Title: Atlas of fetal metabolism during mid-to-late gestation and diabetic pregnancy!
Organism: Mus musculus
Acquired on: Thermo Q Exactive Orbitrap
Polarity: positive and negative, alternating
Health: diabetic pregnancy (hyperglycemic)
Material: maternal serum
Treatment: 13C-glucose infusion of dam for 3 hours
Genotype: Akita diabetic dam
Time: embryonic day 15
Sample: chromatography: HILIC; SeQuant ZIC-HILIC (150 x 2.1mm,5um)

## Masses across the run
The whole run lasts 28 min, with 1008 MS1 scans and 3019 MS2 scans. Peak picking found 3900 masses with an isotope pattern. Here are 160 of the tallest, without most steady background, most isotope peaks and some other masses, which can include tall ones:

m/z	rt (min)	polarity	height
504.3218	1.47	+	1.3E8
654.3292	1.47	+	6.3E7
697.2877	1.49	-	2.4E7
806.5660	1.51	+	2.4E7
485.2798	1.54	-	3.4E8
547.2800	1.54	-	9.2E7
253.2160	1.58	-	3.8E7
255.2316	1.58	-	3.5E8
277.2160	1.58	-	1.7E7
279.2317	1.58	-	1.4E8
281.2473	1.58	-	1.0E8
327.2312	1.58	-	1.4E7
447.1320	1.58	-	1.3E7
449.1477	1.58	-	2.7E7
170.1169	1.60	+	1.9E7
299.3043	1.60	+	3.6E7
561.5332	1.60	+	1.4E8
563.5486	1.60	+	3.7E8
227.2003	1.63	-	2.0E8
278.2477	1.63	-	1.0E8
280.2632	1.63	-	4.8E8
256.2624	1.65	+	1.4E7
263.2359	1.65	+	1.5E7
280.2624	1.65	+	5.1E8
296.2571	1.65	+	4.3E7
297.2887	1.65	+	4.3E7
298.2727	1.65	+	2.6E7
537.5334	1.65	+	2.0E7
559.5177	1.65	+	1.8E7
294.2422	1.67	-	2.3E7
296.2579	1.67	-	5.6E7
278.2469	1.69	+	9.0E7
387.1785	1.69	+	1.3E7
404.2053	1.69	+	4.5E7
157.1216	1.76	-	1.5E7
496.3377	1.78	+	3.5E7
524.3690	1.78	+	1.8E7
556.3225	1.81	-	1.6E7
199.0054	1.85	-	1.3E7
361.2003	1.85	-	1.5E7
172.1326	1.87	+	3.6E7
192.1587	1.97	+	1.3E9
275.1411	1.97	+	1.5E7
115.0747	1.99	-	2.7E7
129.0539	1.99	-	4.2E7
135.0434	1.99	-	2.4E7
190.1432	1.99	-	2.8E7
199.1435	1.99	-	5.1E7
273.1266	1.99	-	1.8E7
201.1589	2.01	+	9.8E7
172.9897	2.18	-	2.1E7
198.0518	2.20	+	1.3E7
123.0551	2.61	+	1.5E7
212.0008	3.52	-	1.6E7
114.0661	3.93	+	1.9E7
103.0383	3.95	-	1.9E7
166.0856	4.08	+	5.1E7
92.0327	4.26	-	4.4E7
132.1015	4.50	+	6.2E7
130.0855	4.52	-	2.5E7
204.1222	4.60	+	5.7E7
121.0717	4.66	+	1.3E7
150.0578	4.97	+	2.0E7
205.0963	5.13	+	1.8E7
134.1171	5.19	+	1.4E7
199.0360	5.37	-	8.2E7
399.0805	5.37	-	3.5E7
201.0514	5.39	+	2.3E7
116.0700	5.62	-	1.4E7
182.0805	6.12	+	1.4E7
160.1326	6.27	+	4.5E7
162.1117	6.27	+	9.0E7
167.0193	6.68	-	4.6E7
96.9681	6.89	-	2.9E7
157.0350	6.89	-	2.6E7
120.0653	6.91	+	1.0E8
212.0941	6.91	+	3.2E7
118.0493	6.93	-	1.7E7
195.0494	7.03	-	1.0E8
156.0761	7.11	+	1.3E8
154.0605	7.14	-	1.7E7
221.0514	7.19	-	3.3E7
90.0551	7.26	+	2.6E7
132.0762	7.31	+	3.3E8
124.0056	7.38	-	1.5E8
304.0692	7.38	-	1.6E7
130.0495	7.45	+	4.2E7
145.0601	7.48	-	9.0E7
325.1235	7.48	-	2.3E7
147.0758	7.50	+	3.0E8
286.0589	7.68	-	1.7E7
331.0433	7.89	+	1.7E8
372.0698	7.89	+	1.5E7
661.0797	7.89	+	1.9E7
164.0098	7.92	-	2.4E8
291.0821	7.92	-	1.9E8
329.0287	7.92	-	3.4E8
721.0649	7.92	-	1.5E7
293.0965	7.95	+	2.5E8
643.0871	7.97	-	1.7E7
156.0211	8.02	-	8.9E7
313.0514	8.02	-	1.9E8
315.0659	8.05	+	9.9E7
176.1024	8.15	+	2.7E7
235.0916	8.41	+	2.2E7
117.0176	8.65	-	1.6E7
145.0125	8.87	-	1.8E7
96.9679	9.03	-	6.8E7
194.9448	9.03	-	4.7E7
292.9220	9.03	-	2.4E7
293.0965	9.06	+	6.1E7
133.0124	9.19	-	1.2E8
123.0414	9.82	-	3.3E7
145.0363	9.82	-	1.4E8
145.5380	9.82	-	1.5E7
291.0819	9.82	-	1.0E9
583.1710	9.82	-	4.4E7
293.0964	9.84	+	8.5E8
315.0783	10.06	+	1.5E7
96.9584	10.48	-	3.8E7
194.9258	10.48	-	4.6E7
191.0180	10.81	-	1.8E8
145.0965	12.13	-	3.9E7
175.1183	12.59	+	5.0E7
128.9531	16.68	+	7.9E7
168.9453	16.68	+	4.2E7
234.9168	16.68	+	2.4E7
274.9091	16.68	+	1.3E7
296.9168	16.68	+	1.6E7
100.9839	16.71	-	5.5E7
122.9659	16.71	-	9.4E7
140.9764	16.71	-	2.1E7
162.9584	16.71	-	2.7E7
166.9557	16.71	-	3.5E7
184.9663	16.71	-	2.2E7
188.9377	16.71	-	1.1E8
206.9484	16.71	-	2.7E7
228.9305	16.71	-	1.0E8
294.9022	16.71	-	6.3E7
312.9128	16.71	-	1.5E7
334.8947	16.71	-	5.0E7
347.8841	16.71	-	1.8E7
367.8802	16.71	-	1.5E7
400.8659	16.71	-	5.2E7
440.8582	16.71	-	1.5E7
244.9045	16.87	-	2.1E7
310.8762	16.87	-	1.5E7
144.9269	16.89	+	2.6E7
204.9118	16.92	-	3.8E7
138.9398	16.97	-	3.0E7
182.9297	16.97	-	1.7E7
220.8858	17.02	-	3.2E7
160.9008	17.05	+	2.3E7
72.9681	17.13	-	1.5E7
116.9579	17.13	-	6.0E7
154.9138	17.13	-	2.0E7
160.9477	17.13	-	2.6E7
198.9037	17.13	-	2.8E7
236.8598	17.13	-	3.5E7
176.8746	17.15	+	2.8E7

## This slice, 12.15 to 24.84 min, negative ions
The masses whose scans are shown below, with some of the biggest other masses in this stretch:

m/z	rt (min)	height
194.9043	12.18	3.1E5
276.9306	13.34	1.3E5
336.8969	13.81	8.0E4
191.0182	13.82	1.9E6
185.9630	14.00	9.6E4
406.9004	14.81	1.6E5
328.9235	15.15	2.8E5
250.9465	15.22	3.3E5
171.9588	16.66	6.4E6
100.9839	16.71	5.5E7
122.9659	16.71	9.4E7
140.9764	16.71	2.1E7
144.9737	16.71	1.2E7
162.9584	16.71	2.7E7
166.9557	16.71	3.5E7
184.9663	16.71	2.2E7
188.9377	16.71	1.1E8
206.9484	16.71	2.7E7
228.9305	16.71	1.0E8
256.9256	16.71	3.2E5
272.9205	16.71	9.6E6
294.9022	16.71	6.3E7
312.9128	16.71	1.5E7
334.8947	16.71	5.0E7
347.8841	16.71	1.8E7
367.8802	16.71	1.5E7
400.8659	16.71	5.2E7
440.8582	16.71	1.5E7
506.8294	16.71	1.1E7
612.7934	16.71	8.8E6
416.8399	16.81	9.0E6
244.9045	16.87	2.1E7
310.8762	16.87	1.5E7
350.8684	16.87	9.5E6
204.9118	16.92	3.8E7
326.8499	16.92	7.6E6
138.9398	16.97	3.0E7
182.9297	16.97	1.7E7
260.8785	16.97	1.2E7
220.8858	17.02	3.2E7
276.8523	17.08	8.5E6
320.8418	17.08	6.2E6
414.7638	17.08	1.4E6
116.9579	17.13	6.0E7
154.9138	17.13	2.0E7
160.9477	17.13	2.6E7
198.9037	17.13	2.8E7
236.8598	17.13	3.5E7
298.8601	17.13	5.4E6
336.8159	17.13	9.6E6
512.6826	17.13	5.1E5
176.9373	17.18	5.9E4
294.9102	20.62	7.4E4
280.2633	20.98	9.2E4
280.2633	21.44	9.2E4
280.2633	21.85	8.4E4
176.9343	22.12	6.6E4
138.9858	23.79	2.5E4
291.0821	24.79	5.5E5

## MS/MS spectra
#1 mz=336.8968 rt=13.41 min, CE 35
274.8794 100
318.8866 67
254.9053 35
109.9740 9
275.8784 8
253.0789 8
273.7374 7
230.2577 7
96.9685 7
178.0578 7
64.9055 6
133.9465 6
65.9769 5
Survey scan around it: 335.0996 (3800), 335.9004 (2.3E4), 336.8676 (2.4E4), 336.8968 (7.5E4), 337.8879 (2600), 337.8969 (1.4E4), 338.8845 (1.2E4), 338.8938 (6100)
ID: Likely inorganic or metal-containing ion. (p = 0.80)

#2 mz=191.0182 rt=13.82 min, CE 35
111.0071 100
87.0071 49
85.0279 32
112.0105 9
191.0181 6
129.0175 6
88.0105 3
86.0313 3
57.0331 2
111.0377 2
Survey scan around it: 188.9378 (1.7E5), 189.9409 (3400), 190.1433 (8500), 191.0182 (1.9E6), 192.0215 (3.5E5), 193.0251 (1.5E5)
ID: Ion formula C6H7O7-; adduct and structure open. This scan alone may not settle the call. Much of the strong signal is not assigned to this ion.

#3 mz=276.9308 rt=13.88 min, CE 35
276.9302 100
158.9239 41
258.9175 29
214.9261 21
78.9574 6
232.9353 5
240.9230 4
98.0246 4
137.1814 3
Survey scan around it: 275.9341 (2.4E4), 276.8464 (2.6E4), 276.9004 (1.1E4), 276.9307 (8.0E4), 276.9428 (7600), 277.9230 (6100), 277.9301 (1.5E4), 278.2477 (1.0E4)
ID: Likely inorganic or metal-containing ion. (p = 0.80)

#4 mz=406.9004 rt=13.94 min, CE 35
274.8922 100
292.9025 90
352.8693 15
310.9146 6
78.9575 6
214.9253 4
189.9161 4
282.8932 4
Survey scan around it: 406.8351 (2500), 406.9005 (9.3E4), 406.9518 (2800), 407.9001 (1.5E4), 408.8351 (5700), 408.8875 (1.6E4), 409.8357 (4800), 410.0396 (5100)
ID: Likely inorganic or metal-containing ion. (p = 0.80)

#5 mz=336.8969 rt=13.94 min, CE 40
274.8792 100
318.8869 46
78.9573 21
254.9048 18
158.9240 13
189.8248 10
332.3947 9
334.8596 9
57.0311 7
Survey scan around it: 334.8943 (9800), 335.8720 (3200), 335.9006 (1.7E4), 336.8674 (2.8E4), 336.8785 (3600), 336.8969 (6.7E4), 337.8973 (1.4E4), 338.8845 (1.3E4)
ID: Likely inorganic or metal-containing ion. (p = 0.80)

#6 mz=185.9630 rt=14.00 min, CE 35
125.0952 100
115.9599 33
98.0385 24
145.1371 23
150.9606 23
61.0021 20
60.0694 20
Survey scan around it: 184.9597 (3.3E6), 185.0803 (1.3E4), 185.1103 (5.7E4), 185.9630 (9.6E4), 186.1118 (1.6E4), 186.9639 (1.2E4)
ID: Likely inorganic or metal-containing ion. This scan alone may not settle the call. (p = 0.78)

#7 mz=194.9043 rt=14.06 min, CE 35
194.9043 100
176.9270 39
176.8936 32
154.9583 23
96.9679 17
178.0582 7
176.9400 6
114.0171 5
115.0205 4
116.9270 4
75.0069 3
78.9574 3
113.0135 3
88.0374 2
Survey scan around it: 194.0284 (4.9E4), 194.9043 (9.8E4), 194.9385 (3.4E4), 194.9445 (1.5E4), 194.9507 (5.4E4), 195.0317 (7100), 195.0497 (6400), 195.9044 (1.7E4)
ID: Likely inorganic or metal-containing ion. (p = 0.80) The spectrum may be mixed.

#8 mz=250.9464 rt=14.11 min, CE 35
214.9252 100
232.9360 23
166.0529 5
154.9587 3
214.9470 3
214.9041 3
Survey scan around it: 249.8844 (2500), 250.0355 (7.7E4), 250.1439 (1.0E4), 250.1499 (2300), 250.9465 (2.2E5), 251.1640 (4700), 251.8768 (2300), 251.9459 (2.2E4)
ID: Likely inorganic or metal-containing ion. (p = 0.80)

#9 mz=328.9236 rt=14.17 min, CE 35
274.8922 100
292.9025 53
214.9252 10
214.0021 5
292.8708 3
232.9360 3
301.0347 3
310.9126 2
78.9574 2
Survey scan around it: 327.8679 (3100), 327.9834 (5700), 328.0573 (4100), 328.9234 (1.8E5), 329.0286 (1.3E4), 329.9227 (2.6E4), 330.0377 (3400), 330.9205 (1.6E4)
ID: Likely inorganic or metal-containing ion. (p = 0.80)

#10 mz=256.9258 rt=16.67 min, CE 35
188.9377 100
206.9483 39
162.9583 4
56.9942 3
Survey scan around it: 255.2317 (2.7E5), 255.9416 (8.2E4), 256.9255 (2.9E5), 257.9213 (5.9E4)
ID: Likely inorganic or metal-containing ion. (p = 0.80)

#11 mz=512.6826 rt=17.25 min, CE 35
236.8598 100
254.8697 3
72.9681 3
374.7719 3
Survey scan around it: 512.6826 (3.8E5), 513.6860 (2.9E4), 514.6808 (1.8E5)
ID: Likely inorganic or metal-containing ion. (p = 0.80)

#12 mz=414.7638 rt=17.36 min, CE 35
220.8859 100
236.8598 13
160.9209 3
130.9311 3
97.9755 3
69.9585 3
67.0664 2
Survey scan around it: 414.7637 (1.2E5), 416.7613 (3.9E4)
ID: Likely inorganic or metal-containing ion. (p = 0.65)

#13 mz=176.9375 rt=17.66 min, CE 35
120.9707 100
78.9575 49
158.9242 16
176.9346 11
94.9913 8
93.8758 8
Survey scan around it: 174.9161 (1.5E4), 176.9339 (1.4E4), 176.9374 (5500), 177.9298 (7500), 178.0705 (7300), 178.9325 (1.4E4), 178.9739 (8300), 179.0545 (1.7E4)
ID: Likely inorganic or metal-containing ion. (p = 0.80) The spectrum may be mixed.

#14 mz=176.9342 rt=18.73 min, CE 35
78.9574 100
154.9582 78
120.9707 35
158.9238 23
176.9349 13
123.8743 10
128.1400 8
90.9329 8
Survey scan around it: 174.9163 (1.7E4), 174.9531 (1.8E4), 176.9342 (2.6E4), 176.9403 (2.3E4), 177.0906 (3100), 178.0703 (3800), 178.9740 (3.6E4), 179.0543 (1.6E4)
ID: Likely inorganic or metal-containing ion. (p = 0.80)

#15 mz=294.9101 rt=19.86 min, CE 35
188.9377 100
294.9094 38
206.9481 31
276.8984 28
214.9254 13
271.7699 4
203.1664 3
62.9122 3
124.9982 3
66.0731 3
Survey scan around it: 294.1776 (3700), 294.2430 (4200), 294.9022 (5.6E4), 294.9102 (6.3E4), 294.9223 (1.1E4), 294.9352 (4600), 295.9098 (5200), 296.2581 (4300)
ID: Likely inorganic or metal-containing ion. (p = 0.80) The spectrum may be mixed.

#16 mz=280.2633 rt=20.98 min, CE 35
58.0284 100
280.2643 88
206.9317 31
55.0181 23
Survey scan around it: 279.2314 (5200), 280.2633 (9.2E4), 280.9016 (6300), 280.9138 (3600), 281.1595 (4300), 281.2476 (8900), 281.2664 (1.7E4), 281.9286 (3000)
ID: Ion formula probably C18H34NO-.

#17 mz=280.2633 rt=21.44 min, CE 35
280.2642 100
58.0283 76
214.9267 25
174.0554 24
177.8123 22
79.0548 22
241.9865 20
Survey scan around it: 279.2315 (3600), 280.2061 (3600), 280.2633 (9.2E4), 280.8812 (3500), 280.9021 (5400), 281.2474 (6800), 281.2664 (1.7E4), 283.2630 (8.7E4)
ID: Ion formula probably C18H34NO-. Much of the strong signal is not assigned to this ion.

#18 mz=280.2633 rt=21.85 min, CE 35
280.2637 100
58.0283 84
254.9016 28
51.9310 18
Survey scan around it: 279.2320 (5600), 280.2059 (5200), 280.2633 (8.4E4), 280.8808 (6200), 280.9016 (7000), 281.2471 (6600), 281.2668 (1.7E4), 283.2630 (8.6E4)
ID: Ion formula probably C18H34NO-.

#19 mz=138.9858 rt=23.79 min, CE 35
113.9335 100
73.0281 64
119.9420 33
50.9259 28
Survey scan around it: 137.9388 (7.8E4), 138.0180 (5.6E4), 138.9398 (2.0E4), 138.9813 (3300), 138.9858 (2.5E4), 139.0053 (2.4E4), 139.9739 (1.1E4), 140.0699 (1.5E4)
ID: Likely inorganic or metal-containing ion. (p = 0.65) The spectrum may be mixed.

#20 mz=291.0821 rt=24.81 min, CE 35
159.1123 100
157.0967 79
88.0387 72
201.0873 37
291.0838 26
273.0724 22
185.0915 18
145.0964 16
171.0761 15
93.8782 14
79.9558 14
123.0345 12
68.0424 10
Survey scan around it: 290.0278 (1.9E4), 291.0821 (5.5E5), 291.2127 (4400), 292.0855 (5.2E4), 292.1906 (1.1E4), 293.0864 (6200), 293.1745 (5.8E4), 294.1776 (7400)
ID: Likely EDTA, O=C(O)CN(CCN(CC(=O)O)CC(=O)O)CC(=O)O (C10H16N2O8, [M-H]-).

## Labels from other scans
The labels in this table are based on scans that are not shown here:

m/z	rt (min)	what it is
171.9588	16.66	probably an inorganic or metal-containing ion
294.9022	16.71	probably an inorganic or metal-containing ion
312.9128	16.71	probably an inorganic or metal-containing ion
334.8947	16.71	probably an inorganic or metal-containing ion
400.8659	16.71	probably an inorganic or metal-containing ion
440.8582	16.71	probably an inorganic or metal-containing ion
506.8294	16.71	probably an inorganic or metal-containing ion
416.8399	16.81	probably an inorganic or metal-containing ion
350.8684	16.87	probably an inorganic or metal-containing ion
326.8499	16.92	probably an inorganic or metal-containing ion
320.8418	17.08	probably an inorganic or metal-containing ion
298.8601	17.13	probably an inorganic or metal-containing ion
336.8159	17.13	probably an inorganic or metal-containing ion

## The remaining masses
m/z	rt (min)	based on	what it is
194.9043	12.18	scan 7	probably an inorganic or metal-containing ion
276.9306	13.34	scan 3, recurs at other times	probably an inorganic or metal-containing ion (perhaps background, or a peak's tail)
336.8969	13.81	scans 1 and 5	probably an inorganic or metal-containing ion
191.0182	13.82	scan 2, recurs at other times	probably C6H7O7- (the spectrum may be mixed) (perhaps background, or a peak's tail)
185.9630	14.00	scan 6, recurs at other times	probably an inorganic or metal-containing ion (perhaps background, or a peak's tail)
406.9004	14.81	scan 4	probably an inorganic or metal-containing ion
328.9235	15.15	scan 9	probably an inorganic or metal-containing ion
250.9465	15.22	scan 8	probably an inorganic or metal-containing ion
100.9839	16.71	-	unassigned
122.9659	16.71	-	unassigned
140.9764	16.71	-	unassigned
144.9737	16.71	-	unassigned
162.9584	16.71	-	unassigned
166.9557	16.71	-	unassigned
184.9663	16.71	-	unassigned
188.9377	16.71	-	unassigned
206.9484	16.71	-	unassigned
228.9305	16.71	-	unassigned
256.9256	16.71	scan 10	probably an inorganic or metal-containing ion
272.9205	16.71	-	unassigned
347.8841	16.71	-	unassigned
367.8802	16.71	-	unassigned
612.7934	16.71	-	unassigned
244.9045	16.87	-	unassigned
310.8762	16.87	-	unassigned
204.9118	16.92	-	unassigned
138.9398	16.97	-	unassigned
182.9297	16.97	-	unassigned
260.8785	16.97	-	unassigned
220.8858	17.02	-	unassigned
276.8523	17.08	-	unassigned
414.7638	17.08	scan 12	probably an inorganic or metal-containing ion
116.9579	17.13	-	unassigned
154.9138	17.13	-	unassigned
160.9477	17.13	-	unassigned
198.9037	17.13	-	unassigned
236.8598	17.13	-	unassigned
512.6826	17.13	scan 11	probably an inorganic or metal-containing ion
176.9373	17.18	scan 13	probably an inorganic or metal-containing ion
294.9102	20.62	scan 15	probably an inorganic or metal-containing ion
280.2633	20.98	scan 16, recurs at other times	tentatively C18H34NO- (perhaps background, or a peak's tail)
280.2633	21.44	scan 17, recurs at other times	tentatively C18H34NO- (the spectrum may be mixed) (perhaps background, or a peak's tail)
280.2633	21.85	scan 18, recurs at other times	tentatively C18H34NO- (perhaps background, or a peak's tail)
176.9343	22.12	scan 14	probably an inorganic or metal-containing ion
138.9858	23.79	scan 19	probably an inorganic or metal-containing ion
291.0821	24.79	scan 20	likely EDTA, C10H16N2O8 [M-H]-, usually a lab contaminant